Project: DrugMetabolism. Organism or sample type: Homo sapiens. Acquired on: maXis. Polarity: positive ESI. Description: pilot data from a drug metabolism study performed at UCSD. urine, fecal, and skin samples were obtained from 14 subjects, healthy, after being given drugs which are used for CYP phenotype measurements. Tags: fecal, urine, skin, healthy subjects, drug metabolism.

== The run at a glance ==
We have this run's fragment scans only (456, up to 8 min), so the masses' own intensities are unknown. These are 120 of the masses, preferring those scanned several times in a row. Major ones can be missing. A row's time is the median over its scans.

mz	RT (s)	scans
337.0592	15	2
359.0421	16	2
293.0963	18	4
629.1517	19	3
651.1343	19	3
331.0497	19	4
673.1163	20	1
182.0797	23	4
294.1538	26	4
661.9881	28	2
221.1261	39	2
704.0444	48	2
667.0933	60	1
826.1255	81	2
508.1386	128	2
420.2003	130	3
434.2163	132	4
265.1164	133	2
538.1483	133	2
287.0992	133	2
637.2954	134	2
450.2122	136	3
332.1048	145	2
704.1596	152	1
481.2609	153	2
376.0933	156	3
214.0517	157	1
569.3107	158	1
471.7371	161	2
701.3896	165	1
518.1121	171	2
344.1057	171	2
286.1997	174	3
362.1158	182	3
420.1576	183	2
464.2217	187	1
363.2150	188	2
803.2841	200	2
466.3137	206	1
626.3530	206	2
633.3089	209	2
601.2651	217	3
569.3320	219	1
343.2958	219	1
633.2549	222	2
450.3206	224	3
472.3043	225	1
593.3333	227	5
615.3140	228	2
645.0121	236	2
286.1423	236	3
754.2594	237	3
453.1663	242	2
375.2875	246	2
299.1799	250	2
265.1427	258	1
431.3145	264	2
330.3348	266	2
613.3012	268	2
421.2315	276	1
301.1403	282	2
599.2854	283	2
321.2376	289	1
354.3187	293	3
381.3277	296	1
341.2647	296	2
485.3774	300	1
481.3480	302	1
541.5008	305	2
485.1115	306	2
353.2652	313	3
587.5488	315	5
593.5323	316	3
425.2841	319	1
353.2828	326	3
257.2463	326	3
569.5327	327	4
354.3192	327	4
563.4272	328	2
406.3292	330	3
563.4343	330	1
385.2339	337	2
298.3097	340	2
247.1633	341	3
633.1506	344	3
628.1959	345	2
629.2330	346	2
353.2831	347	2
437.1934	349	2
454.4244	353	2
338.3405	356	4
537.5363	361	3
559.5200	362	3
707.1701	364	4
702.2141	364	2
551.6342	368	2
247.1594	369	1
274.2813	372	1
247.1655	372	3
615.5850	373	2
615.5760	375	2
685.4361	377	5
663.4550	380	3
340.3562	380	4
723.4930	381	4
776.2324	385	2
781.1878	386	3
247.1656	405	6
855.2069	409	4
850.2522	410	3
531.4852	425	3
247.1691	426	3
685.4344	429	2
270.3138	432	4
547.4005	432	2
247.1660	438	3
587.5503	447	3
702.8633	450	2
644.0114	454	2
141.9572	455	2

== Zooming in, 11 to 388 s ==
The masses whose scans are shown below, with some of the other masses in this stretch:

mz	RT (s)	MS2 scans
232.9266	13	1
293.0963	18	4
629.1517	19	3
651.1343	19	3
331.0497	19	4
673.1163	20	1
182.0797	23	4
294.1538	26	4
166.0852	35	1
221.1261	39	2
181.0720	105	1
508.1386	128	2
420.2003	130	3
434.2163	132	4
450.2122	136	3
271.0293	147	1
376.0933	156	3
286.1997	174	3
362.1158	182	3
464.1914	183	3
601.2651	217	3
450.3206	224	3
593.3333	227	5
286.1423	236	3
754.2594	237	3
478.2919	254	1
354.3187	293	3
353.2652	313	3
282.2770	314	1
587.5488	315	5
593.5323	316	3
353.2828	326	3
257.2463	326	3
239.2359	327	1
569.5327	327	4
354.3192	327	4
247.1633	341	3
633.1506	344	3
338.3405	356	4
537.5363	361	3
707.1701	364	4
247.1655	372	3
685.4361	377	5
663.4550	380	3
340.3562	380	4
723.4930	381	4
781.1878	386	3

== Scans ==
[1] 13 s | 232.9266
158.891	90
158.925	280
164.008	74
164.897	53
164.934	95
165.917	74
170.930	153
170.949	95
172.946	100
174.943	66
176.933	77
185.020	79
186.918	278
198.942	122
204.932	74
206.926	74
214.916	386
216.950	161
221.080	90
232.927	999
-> Likely inorganic or metal-containing ion. This scan alone may not settle the call.

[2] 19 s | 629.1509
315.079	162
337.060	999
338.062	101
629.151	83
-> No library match. Candidate ion formulas, none certain: C30H29O15+ 0.36.

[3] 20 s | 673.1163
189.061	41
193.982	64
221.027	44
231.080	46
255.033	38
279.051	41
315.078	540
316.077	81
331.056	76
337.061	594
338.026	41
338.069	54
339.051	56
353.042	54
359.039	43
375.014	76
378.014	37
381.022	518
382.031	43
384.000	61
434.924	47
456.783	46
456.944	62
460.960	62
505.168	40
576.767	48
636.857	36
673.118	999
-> Possibly a dimer of the ion at 337.061. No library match. Candidate ion formulas, none certain: C27H30O18P+ 0.09.

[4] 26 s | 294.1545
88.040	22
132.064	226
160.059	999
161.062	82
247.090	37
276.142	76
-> Ion C12H24NO7+, likely [M+H]+ of C12H23NO7; structure open. Class: Carboxylic acids and derivatives.
Peak formulas, by exact mass: 276.142: C12H22NO6+; 160.059: C6H10NO4+; 132.064: C5H10NO3+

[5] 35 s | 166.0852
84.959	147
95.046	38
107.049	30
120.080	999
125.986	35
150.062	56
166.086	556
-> Ion formula C9H12NO2+; adduct and structure open.
Peak formulas, by exact mass: 166.086: precursor; 120.080: C8H10N+

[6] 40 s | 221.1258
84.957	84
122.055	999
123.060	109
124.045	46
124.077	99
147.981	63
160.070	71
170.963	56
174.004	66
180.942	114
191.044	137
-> Ion formula C10H18N2NaO2+; adduct and structure open. This scan alone may not settle the call. Much of the strong signal is not assigned to this ion.

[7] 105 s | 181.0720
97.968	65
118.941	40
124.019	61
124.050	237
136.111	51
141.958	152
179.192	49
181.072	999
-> Likely Theophylline, Cn1c(=O)c2[nH]cnc2n(C)c1=O (C7H8N4O2, [M+H]+).

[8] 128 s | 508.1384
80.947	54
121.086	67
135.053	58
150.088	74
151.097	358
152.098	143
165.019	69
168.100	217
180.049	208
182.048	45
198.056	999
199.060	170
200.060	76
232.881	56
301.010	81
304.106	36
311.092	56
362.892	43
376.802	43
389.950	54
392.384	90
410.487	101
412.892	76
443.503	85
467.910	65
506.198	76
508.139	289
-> Ion formula probably C22H26N3O9S+.
Structure candidates for C22H25N3O9S [M+H]+, most likely first: COc1c(C)cnc(CS(=O)c2nc3ccc(OC4OC(C(=O)O)C(O)C(O)C4O)cc3[nH]2)c1C (in silico) (0.14); none of these (0.86)
Peak formulas, by exact mass: 508.139: precursor; 182.048: C5H12NO4S+; 168.100: C9H14NO2+; 151.097: C6H15O4+; 135.053: C7H7N2O+; 121.086: C5H13O3+

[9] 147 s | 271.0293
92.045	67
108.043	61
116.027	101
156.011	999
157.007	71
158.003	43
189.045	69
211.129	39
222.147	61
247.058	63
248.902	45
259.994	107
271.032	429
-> C9H10N4O2S2, seen as [M+H]+; assigned to sulfamethizole, Cc1nnc(NS(=O)(=O)c2ccc(N)cc2)s1.
Structure candidates for C9H10N4O2S2 [M+H]+, most likely first: sulfamethizole, Cc1nnc(NS(=O)(=O)c2ccc(N)cc2)s1 (0.90); none of these (0.10)
Peak formulas, by exact mass: 271.032: precursor; 189.045: C5H9N4O2S+; 157.007: C5H5N2O2S+; 156.011: C6H6NO2S+ from *S(=O)(=O)c1ccc(N)cc1; 116.027: C3H6N3S+

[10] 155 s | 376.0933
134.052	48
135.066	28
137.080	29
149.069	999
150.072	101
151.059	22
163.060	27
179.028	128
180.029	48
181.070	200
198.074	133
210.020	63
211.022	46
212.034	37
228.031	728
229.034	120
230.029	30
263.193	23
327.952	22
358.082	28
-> [M+H]+ of C17H17N3O5S; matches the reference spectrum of c1(OC)ccc2[nH]c(S(=O)Cc3ncc(C(=O)O)c(OC)c3C)nc2c1.
Peak formulas, by exact mass: 358.082: C17H16N3O4S+; 228.031: C9H10NO4S+ from *S(=O)Cc1ncc(C(=O)O)c(OC)c1C; 210.020: C9H8NO3S+; 198.074: C9H12NO4+; 179.028: C8H7N2OS+; 163.060: C6H11O5+; 149.069: C8H9N2O+ from *c1nc2cc(OC)ccc2[nH]1

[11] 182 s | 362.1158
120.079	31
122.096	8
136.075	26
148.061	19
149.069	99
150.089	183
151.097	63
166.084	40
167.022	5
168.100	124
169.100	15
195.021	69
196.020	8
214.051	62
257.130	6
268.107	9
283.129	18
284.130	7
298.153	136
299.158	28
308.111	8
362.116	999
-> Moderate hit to Omeprazole sulfone, COc1ccc2[nH]c(S(=O)(=O)Cc3ncc(C)c(OC)c3C)nc2c1; C17H19N3O4S as [M+H]+. The formula is firmer than the structure.
Peak formulas, by exact mass: 362.116: precursor; 298.153: C17H20N3O2+; 169.100: C13H13+; 168.100: C9H14NO2+; 150.089: C9H12NO+; 149.069: C8H9N2O+; 136.075: C8H10NO+; 122.096: C8H12N+; 120.079: C8H10N+

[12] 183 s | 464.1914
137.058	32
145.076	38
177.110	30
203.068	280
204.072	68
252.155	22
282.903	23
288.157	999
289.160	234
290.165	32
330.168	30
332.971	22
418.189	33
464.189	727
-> Ion C23H30NO9+, likely [M+H]+ of C23H29NO9; structure open. Class: Organooxygen compounds.
Structure candidates for C23H29NO9 [M+H]+, most likely first: COc1cc(C=CC=CC(=O)N2CCCCC2)ccc1OC1OC(C(=O)O)C(O)C(O)C1O (in silico) (0.20); none of these (0.80)
Peak formulas, by exact mass: 464.189: precursor; 288.157: C17H22NO3+; 203.068: C12H11O3+

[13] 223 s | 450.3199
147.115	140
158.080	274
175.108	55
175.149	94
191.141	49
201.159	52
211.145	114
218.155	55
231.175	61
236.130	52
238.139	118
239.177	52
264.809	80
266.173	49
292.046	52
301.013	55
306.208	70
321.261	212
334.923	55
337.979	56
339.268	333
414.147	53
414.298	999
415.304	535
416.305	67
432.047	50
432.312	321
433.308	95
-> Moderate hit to Glycoursodeoxycholic acid, CC(CCC(=O)NCC(=O)O)C1CCC2C3C(O)CC4CC(O)CCC4(C)C3CCC12C; C26H43NO5 as [M+H]+. The formula is firmer than the structure.
Peak formulas, by exact mass: 432.312: C26H42NO4+; 414.298: C26H40NO3+; 339.268: C24H35O+; 321.261: C17H37O5+; 266.173: C15H24NO3+; 239.177: C18H23+; 211.145: C16H19+; 191.141: C13H19O+; 158.080: C7H12NO3+; 147.115: C11H15+

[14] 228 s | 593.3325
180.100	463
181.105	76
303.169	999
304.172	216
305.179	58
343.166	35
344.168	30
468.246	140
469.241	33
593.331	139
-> Ion C33H45N4O6+, likely [M+H]+ of C33H44N4O6; structure open. Class: Tetrapyrroles and derivatives.
Structure candidates for C33H44N4O6 [M+H]+, most likely first: Urobilinogen, CCC1=C(C)C(Cc2[nH]c(Cc3[nH]c(CC4NC(=O)C(C)=C4CC)c(C)c3CCC(=O)O)c(CCC(=O)O)c2C)NC1=O (0.47); CCC1=C(C)C(Cc2[nH]c(Cc3[nH]c(CC4NC(=O)C(CC)=C4C)c(C)c3CCC(=O)O)c(CCC(=O)O)c2C)NC1=O (0.14); none of these (0.39)
Peak formulas, by exact mass: 593.331: precursor; 468.246: C26H34N3O5+; 305.179: C12H25N4O5+; 303.169: C17H23N2O3+; 180.100: C10H14NO2+

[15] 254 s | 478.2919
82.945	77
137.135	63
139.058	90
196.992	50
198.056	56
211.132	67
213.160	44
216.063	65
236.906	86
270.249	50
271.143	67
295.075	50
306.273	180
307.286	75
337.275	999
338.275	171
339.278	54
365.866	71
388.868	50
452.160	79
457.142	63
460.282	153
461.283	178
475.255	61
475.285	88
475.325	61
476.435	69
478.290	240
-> [M+H]+ of LPE 18:2, C23H44NO7P (rule-based lipid annotation). Double-bond position and branching are not determined.
Peak formulas, by exact mass: 478.290: precursor; 460.282: C23H43NO6P+; 337.275: C21H37O3+; 271.143: C14H24O3P+; 211.132: C12H19O3+; 198.056: C12H8NO2+

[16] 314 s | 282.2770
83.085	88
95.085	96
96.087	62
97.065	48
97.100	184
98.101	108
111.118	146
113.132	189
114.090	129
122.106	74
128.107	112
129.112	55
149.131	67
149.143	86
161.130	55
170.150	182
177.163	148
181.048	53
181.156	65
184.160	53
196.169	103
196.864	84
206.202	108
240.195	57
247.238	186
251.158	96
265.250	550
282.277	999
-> Ion formula C18H36NO+; adduct and structure open.
Peak formulas, by exact mass: 282.277: precursor; 265.250: C18H33O+; 196.169: C12H22NO+; 181.156: C12H21O+; 149.131: C11H17+; 128.107: C7H14NO+; 114.090: C6H12NO+; 113.132: C8H17+; 97.100: C7H13+; 97.065: C6H9O+; 95.085: C7H11+; 83.085: C6H11+

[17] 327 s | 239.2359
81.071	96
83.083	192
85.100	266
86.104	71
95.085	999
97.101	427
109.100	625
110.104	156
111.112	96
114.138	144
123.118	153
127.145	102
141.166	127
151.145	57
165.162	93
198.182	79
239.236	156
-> Ion formula C16H31O+; adduct and structure open.
Structure candidates for C16H32O2 [M+H-H2O]+, most likely first: Palmitic acid, CCCCCCCCCCCCCCCC(=O)O (0.24); CCCCCCCCCCC(=O)CC(O)CCC (in silico) (0.05); 5-hydroxyhexadecan-7-one, CCCCCCCCCC(=O)CC(O)CCCC (0.03); none of these (0.68)
Peak formulas, by exact mass: 239.236: precursor; 165.162: C12H21+; 123.118: C9H15+; 109.100: C8H13+; 97.101: C7H13+; 95.085: C7H11+; 85.100: C6H13+; 81.071: C6H9+

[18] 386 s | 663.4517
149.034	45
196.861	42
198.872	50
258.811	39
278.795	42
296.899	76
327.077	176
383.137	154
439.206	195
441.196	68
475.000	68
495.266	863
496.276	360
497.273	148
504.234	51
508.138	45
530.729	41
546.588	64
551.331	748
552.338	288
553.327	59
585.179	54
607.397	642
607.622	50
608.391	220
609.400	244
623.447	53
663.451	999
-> C42H63O4P, [M+H]+: Tris(2,4-di-tert-butylphenyl)phosphate or an isomer (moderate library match). CC(C)(C)c1ccc(OP(=O)(Oc2ccc(C(C)(C)C)cc2C(C)(C)C)Oc2ccc(C(C)(C)C)cc2C(C)(C)C)c(C(C)(C)C)c1.
Peak formulas, by exact mass: 663.451: precursor; 609.400: C38H58O4P+; 551.331: C34H48O4P+; 495.266: C30H40O4P+; 383.137: C22H24O4P+

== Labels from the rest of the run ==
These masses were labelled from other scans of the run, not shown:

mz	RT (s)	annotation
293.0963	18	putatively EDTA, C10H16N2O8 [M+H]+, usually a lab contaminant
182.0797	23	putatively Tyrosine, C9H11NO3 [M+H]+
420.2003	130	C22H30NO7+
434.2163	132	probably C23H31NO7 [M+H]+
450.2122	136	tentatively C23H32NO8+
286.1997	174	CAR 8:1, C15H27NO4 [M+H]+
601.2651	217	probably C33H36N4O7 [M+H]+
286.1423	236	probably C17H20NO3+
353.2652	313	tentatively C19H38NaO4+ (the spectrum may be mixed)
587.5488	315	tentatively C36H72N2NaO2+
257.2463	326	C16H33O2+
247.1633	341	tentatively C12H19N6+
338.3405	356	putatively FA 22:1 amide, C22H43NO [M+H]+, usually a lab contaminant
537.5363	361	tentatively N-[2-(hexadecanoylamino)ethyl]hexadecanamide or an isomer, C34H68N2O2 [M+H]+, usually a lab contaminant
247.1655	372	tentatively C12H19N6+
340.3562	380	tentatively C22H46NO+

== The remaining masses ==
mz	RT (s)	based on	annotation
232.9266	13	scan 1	probably an inorganic or metal-containing ion
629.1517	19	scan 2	unlabelled
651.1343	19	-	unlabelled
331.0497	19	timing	probably [M+K]+ of the molecule that gives 293.0963 (putatively EDTA), usually a lab contaminant
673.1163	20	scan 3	unlabelled
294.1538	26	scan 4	probably C12H23NO7 [M+H]+
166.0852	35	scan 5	C9H12NO2+
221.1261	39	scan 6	probably C10H18N2NaO2+ (the spectrum may be mixed)
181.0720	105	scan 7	likely Theophylline, C7H8N4O2 [M+H]+
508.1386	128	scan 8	tentatively C22H26N3O9S+
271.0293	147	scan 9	sulfamethizole, C9H10N4O2S2 [M+H]+, often an added standard
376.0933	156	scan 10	putatively COc1ccc2[nH]c(S(=O)Cc3ncc(C(=O)O)c(OC)c3C)nc2c1, C17H17N3O5S [M+H]+
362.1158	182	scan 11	tentatively Omeprazole sulfone or an isomer, C17H19N3O4S [M+H]+
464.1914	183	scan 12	probably C23H29NO9 [M+H]+
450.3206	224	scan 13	tentatively Glycoursodeoxycholic acid or an isomer, C26H43NO5 [M+H]+
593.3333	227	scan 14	probably C33H44N4O6 [M+H]+
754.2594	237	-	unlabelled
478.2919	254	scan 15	LPE 18:2, C23H44NO7P [M+H]+
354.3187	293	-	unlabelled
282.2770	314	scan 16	C18H36NO+
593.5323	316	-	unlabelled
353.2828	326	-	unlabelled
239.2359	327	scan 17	C16H31O+
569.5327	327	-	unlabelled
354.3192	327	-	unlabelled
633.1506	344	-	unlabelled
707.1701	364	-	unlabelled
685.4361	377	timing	probably [M+Na]+ of the molecule that gives 663.4550 (tentatively Tris(2,4-di-tert-butylphenyl)phosphate or an isomer), usually a lab contaminant
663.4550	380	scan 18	tentatively Tris(2,4-di-tert-butylphenyl)phosphate or an isomer, C42H63O4P [M+H]+, usually a lab contaminant
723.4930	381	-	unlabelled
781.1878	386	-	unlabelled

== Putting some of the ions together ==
- At 18 s, 2 masses probably come from one molecule, putatively EDTA (C10H16N2O8), usually a lab contaminant: 293.0963 [M+H]+ and 331.0497 [M+K]+.
- At 380 s, 2 masses probably come from one molecule, tentatively Tris(2,4-di-tert-butylphenyl)phosphate or an isomer (C42H63O4P), usually a lab contaminant: 663.4550 [M+H]+ and 685.4361 [M+Na]+.